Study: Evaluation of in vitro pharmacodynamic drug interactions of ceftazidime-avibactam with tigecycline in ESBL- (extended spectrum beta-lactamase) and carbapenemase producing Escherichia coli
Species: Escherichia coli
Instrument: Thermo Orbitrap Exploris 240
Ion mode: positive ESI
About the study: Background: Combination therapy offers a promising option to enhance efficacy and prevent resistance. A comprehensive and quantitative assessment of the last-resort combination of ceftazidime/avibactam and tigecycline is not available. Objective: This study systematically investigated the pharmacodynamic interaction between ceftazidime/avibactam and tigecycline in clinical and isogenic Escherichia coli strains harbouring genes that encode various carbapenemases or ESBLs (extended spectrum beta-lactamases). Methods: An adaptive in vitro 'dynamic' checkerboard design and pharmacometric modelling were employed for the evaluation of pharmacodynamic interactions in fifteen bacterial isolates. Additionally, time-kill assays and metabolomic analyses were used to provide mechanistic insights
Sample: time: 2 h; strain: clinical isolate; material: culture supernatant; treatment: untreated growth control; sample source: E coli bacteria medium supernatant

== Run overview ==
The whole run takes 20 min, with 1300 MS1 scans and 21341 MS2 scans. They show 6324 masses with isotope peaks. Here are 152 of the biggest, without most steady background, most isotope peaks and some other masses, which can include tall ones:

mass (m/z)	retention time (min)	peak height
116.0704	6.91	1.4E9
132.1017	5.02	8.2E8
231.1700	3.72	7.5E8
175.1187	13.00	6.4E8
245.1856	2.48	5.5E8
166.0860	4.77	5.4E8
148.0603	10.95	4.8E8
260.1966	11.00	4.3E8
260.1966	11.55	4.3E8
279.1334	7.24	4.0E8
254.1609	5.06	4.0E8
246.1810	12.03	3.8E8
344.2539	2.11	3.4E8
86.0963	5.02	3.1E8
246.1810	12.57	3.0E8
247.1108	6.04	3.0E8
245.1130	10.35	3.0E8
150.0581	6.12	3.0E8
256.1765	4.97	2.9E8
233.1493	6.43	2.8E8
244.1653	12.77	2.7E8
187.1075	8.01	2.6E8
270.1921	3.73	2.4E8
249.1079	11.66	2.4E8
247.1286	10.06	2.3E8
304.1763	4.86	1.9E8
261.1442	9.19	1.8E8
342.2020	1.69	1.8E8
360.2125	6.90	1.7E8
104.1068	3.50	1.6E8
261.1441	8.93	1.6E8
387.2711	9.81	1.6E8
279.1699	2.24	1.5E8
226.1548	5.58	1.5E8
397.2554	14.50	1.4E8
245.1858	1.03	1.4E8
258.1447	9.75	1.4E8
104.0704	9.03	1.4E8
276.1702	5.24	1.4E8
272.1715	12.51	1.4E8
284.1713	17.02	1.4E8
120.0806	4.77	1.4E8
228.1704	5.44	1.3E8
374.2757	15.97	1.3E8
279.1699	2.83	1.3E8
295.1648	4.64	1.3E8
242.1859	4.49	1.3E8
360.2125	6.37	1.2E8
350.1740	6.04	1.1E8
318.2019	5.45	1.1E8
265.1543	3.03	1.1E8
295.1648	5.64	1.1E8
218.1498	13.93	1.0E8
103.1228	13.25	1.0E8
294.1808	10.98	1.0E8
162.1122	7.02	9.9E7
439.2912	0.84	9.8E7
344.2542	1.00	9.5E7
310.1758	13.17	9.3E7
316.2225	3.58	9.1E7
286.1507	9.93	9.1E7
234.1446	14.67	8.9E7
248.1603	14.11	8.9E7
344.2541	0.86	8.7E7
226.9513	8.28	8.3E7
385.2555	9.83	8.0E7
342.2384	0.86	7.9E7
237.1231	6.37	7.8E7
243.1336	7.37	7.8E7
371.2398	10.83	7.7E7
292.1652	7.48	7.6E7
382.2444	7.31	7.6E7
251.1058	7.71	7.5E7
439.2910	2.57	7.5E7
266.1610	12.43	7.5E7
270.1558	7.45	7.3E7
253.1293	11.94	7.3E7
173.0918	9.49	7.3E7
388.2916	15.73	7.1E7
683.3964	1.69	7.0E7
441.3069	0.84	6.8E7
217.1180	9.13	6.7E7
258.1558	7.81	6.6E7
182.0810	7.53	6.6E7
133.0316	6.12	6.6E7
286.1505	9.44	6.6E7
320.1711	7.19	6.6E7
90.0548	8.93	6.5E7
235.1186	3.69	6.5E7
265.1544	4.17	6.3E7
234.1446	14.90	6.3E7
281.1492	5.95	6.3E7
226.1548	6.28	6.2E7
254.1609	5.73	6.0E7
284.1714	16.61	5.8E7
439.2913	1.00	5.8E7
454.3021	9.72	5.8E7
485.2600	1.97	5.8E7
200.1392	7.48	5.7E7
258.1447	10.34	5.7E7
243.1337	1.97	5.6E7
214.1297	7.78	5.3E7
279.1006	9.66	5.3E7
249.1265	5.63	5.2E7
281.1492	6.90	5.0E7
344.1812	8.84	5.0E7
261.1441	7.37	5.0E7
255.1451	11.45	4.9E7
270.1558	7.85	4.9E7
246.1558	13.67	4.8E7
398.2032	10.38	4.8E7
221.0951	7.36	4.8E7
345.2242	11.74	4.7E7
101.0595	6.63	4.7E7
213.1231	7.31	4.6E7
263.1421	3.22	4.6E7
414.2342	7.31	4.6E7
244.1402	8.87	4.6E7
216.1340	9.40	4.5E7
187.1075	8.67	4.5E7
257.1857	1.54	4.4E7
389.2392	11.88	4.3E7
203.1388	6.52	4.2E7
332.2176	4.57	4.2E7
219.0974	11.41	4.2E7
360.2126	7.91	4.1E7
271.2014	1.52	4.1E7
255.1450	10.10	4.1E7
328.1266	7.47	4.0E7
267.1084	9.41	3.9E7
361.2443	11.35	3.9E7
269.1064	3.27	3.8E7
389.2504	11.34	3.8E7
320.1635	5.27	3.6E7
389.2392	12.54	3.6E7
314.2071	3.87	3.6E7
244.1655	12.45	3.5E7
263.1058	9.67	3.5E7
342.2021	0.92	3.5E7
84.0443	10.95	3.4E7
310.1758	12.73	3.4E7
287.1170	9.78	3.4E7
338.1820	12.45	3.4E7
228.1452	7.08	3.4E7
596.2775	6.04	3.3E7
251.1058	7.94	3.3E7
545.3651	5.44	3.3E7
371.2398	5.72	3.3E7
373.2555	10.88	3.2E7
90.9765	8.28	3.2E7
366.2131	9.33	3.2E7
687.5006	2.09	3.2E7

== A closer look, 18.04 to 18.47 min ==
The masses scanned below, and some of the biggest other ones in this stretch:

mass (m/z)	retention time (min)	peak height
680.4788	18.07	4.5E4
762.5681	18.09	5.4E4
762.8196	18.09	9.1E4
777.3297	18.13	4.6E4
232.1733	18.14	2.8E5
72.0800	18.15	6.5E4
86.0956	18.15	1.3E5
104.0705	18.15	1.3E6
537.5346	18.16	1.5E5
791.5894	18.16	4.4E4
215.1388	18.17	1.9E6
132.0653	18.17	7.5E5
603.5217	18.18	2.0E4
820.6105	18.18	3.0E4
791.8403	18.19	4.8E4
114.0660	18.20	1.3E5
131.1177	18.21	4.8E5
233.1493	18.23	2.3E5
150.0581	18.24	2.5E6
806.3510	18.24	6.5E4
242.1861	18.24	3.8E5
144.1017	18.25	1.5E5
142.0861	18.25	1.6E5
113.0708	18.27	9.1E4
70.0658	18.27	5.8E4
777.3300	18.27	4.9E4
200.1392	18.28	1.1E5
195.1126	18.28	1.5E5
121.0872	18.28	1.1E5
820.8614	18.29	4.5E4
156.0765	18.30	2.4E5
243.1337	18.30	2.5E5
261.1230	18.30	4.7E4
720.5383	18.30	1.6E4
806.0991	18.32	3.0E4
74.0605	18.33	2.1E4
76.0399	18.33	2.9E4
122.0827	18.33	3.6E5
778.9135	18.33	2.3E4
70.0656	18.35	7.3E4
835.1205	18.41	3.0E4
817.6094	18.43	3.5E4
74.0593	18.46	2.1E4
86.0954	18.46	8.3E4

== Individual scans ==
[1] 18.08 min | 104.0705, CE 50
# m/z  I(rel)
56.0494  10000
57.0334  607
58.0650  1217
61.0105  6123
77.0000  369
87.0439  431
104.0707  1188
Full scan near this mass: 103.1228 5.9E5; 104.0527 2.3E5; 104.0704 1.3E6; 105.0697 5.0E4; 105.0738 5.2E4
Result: Likely formula C4H9NO2 ([M+H]+, ion C4H10NO2+).
Ranked candidates for C4H9NO2 [M+H]+:
(3-aminooxetan-3-yl)methanol, NC1(CO)COC1 (11%)
something else (89%)
Peak formulas, by exact mass:
m/z 56.0494 C3H6N+ (CH4O2 lost)
m/z 57.0334 C3H5O+ (CH5NO lost)
m/z 58.0650 C3H8N+ (CH2O2 lost)
m/z 87.0439 C4H7O2+ (NH3 lost)
m/z 104.0707 C4H10NO2+ (precursor)

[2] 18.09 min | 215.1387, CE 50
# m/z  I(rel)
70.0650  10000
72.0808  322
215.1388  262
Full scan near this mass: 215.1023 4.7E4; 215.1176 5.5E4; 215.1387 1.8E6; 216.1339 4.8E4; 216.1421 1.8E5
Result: [M+H]+ of C10H18N2O3; probably H-Pro-Val-OH, CC(C)C(NC(=O)C1CCCN1)C(=O)O or a near isomer. Class: Carboxylic acids and derivatives.
Peak formulas, by exact mass:
m/z 70.0650 C4H8N+ (C6H11NO3 lost)
m/z 215.1388 C10H19N2O3+ (precursor)

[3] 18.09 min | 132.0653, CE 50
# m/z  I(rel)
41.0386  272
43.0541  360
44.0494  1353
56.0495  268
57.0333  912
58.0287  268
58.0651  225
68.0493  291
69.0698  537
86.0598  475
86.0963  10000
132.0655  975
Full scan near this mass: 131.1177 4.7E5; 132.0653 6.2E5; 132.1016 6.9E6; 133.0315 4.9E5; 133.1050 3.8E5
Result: Ion formula C5H10NO3+; adduct and structure open. Some main peaks are unassigned, so the spectrum may be mixed. The spectrum may be mixed.

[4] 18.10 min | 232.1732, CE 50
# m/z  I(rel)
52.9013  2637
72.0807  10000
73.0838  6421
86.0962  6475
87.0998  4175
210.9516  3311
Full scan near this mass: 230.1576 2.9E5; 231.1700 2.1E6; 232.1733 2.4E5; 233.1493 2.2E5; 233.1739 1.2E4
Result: Ion formula C11H23N2O3+; adduct and structure open. The selected precursor is its M+1 isotope peak.

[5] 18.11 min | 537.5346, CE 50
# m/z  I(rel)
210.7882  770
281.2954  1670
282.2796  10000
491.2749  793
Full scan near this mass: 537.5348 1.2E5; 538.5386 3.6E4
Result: Likely formula C34H68N2O2 ([M+H]+, ion C34H69N2O2+). Class: Fatty Acyls.
Ranked candidates for C34H68N2O2 [M+H]+:
N-[2-(hexadecanoylamino)ethyl]hexadecanamide, CCCCCCCCCCCCCCCC(=O)NCCNC(=O)CCCCCCCCCCCCCCC (15%)
2-hexyl-N-[2-(2-hexyldecanoylamino)ethyl]decanamide, CCCCCCCCC(CCCCCC)C(=O)NCCNC(=O)C(CCCCCC)CCCCCCCC (4%)
something else (81%)
Peak formulas, by exact mass:
m/z 281.2954 C18H37N2+
m/z 282.2796 C18H36NO+

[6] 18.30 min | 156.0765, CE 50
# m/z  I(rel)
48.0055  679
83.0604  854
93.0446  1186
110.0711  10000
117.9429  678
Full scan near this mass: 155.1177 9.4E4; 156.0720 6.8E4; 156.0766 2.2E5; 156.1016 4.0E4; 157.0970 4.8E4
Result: Likely formula C6H9N3O2 ([M+H]+, ion C6H10N3O2+).
Ranked candidates for C6H9N3O2 [M+H]+:
histidine, NC(Cc1c[nH]cn1)C(=O)O (37%)
something else (63%)
Peak formulas, by exact mass:
m/z 83.0604 C4H7N2+ (C2H3NO2 lost)
m/z 93.0446 C5H5N2+ (CH5NO2 lost)
m/z 110.0711 C5H8N3+ (CH2O2 lost)

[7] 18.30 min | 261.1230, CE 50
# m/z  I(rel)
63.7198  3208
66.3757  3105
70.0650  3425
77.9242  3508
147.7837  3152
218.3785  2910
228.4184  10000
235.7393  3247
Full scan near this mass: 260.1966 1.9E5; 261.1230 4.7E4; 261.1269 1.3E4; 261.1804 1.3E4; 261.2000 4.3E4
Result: Best ion formula, uncertain: C14H17N2O3+. Some main peaks are unassigned, so the spectrum may be mixed. The spectrum may be mixed.

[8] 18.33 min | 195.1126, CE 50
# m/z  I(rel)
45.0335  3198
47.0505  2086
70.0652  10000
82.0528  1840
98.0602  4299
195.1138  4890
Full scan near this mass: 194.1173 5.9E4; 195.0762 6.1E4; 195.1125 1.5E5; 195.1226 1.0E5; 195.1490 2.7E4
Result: Likely formula C10H14N2O2 ([M+H]+, ion C10H15N2O2+).
Ranked candidates for C10H14N2O2 [M+H]+:
O=C1C2CCCN2C(=O)C2CCCN12 (37%)
something else (63%)
Peak formulas, by exact mass:
m/z 45.0335 C2H5O+ (C8H10N2O lost)
m/z 70.0652 C4H8N+ (C6H7NO2 lost)
m/z 98.0602 C5H8NO+ (C5H7NO lost)
m/z 195.1138 C10H15N2O2+ (precursor)

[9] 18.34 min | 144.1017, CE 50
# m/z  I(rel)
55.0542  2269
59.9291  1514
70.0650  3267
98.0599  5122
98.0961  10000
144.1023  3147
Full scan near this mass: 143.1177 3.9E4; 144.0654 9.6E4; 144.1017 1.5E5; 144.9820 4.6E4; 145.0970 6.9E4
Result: Ion formula C7H14NO2+; adduct and structure open.
Peak formulas, by exact mass:
m/z 55.0542 C4H7+ (C3H7NO2 lost)
m/z 70.0650 C4H8N+ (C3H6O2 lost)
m/z 98.0599 C5H8NO+ (C2H6O lost)
m/z 98.0961 C6H12N+ (CH2O2 lost)
m/z 144.1023 C7H14NO2+ (precursor)

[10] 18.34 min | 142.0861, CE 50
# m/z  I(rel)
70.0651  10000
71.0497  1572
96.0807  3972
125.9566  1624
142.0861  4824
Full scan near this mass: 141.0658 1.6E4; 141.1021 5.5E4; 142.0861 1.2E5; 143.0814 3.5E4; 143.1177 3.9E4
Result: Likely formula C7H11NO2 ([M+H]+, ion C7H12NO2+).
Peak formulas, by exact mass:
m/z 70.0651 C4H8N+ (C3H4O2 lost)
m/z 71.0497 C4H7O+ (C3H5NO lost)
m/z 96.0807 C6H10N+ (CH2O2 lost)
m/z 142.0861 C7H12NO2+ (precursor)

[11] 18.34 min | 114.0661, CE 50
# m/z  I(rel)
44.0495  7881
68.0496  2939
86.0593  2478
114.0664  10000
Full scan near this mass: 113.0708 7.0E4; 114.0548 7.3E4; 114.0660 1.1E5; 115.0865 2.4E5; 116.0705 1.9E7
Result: Likely formula C4H7N3O ([M+H]+, ion C4H8N3O+).
Peak formulas, by exact mass:
m/z 44.0495 C2H6N+ (C2H2N2O lost)
m/z 114.0664 C4H8N3O+ (precursor)

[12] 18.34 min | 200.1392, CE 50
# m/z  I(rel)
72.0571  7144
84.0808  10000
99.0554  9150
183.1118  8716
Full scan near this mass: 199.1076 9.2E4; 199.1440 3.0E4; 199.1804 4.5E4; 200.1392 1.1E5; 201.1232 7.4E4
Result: Likely formula C9H17N3O2 ([M+H]+, ion C9H18N3O2+).
Peak formulas, by exact mass:
m/z 84.0808 C5H10N+ (C4H8N2O2 lost)
m/z 99.0554 C4H7N2O+ (C5H11NO lost)
m/z 183.1118 C9H15N2O2+ (NH3 lost)

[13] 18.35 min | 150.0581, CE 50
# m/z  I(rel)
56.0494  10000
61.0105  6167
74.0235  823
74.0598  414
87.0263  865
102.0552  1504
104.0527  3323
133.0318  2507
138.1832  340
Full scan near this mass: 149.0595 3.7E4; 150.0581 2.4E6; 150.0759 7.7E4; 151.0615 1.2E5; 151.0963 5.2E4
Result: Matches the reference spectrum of Methionine. Formula C5H11NO2S, ion [M+H]+, structure CSCCC(N)C(=O)O. (Carboxylic acids and derivatives).
Peak formulas, by exact mass:
m/z 56.0494 C3H6N+ (C2H6O2S lost)
m/z 61.0105 C2H5S+ (C3H7NO2 lost)
m/z 74.0235 C2H4NO2+ (C3H8S lost)
m/z 74.0598 C3H8NO+ (C2H4OS lost)
m/z 87.0263 C4H7S+ (CH5NO2 lost)
m/z 102.0552 C4H8NO2+ (CH4S lost)
m/z 104.0527 C4H10NS+ (CH2O2 lost)
m/z 133.0318 C5H9O2S+ (NH3 lost)

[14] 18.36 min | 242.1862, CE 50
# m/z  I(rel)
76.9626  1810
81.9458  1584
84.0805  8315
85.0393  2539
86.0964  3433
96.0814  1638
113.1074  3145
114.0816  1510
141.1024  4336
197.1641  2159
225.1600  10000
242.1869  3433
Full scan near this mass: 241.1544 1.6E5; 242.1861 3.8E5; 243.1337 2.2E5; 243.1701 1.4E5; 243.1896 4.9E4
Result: Likely formula C12H23N3O2 ([M+H]+, ion C12H24N3O2+).
Ranked candidates for C12H23N3O2 [M+H]+:
3-(4-aminobutyl)-6-(2-methylpropyl)piperazine-2,5-dione, CC(C)CC1NC(=O)C(CCCCN)NC1=O (34%)
3-(4-aminobutyl)-6-[(2S)-butan-2-yl]piperazine-2,5-dione, CCC(C)C1NC(=O)C(CCCCN)NC1=O (in silico) (12%)
something else (54%)
Peak formulas, by exact mass:
m/z 84.0805 C5H10N+ (C7H14N2O2 lost)
m/z 85.0393 C3H5N2O+ (C9H19NO lost)
m/z 86.0964 C5H12N+ (C7H12N2O2 lost)
m/z 96.0814 C6H10N+ (C6H14N2O2 lost)
m/z 113.1074 C6H13N2+ (C6H11NO2 lost)
m/z 141.1024 C7H13N2O+ (C5H11NO lost)
m/z 197.1641 C11H21N2O+ (CH3NO lost)
m/z 225.1600 C12H21N2O2+ (NH3 lost)
m/z 242.1869 C12H24N3O2+ (precursor)

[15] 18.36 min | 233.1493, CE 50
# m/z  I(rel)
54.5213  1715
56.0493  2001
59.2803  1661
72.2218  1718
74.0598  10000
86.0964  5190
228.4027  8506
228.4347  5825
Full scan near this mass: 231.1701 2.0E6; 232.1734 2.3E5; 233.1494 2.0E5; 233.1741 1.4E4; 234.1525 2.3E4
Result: Likely formula C10H20N2O4 ([M+H]+, ion C10H21N2O4+). Some main peaks are unassigned, so the spectrum may be mixed.

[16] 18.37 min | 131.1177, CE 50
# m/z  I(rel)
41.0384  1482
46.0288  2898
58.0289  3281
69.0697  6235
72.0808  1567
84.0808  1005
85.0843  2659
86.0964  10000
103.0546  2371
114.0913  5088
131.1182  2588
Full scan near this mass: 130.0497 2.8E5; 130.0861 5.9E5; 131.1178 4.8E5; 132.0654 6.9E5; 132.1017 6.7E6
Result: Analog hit: C3 1 N-Acyl Cadaverine | C=CC(=O)NCCCCCN | [M+H]+ | delta -26.0157 | -C2H2. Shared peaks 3, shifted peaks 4. Formula C6H14N2O, [M+H]+. The formula is firmer than the structure.
Peak formulas, by exact mass:
m/z 46.0288 CH4NO+ (C5H11N lost)
m/z 58.0289 C2H4NO+ (C4H11N lost)
m/z 69.0697 C5H9+ (CH6N2O lost)
m/z 72.0808 C4H10N+ (C2H5NO lost)
m/z 84.0808 C5H10N+ (CH5NO lost)
m/z 86.0964 C5H12N+ (CH3NO lost)
m/z 114.0913 C6H12NO+ (NH3 lost)
m/z 131.1182 C6H15N2O+ (precursor)

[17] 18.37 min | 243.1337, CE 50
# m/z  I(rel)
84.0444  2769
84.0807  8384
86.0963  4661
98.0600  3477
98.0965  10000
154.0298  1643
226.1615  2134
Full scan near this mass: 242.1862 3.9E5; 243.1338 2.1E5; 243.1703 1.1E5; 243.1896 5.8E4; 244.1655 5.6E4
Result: Ion formula C11H19N2O4+; adduct and structure open.
Peak formulas, by exact mass:
m/z 84.0444 C4H6NO+ (C7H13NO3 lost)
m/z 84.0807 C5H10N+ (C6H9NO4 lost)
m/z 86.0963 C5H12N+ (C6H7NO4 lost)
m/z 98.0600 C5H8NO+ (C6H11NO3 lost)
m/z 98.0965 C6H12N+ (C5H7NO4 lost)

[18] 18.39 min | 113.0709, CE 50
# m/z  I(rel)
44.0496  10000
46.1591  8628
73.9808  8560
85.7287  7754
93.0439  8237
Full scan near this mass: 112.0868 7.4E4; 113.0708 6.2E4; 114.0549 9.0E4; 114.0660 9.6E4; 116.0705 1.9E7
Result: Likely formula C5H8N2O ([M+H]+, ion C5H9N2O+). Some main peaks are unassigned, so the spectrum may be mixed.

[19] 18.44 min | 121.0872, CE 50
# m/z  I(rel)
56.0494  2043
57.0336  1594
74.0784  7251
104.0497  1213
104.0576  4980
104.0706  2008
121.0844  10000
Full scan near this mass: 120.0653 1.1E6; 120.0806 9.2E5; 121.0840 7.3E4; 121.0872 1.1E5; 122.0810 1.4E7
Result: Fragments with one fitting formula: 56.0494 C3H6N+. No formula scored well. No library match. The spectrum may be mixed.

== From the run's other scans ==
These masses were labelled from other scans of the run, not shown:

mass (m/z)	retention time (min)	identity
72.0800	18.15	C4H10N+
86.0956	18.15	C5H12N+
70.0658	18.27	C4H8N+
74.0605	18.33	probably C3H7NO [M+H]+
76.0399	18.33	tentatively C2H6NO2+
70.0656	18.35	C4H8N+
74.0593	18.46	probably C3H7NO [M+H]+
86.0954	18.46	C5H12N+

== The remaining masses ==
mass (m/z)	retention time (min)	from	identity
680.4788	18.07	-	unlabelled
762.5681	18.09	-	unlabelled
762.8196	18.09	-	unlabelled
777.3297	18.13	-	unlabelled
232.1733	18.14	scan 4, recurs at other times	perhaps an isotope peak of C11H23N2O3+ (perhaps background, or a peak's tail)
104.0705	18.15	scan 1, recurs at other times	probably C4H9NO2 [M+H]+ (perhaps background, or a peak's tail)
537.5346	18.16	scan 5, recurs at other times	probably C34H68N2O2 [M+H]+ (perhaps background, or a peak's tail)
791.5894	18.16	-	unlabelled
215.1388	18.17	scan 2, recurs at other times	likely H-Pro-Val-OH or an isomer, C10H18N2O3 [M+H]+ (perhaps background, or a peak's tail)
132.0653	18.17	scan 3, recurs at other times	probably C5H10NO3+ (the spectrum may be mixed) (perhaps background, or a peak's tail)
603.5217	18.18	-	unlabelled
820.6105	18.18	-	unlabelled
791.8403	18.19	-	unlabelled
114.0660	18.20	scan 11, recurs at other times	probably C4H7N3O [M+H]+ (perhaps background, or a peak's tail)
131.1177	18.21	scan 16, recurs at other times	probably C6H14N2O [M+H]+ (perhaps background, or a peak's tail)
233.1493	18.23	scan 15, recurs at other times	probably C10H20N2O4 [M+H]+ (the spectrum may be mixed) (perhaps background, or a peak's tail)
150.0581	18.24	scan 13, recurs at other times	putatively Methionine, C5H11NO2S [M+H]+ (perhaps background, or a peak's tail)
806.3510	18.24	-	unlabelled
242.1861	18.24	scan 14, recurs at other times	probably C12H23N3O2 [M+H]+ (perhaps background, or a peak's tail)
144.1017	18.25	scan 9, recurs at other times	C7H14NO2+ (perhaps background, or a peak's tail)
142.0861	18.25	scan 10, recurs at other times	probably C7H11NO2 [M+H]+ (perhaps background, or a peak's tail)
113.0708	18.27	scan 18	probably C5H8N2O [M+H]+ (the spectrum may be mixed)
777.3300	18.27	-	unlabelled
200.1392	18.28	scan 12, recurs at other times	probably C9H17N3O2 [M+H]+ (perhaps background, or a peak's tail)
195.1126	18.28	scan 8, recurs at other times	probably C10H14N2O2 [M+H]+ (perhaps background, or a peak's tail)
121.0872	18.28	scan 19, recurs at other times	unlabelled (perhaps background, or a peak's tail)
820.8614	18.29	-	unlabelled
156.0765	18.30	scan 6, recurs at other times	probably C6H9N3O2 [M+H]+ (perhaps background, or a peak's tail)
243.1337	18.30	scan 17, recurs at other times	C11H19N2O4+ (perhaps background, or a peak's tail)
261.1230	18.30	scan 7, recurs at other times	tentatively C14H17N2O3+ (the spectrum may be mixed) (perhaps background, or a peak's tail)
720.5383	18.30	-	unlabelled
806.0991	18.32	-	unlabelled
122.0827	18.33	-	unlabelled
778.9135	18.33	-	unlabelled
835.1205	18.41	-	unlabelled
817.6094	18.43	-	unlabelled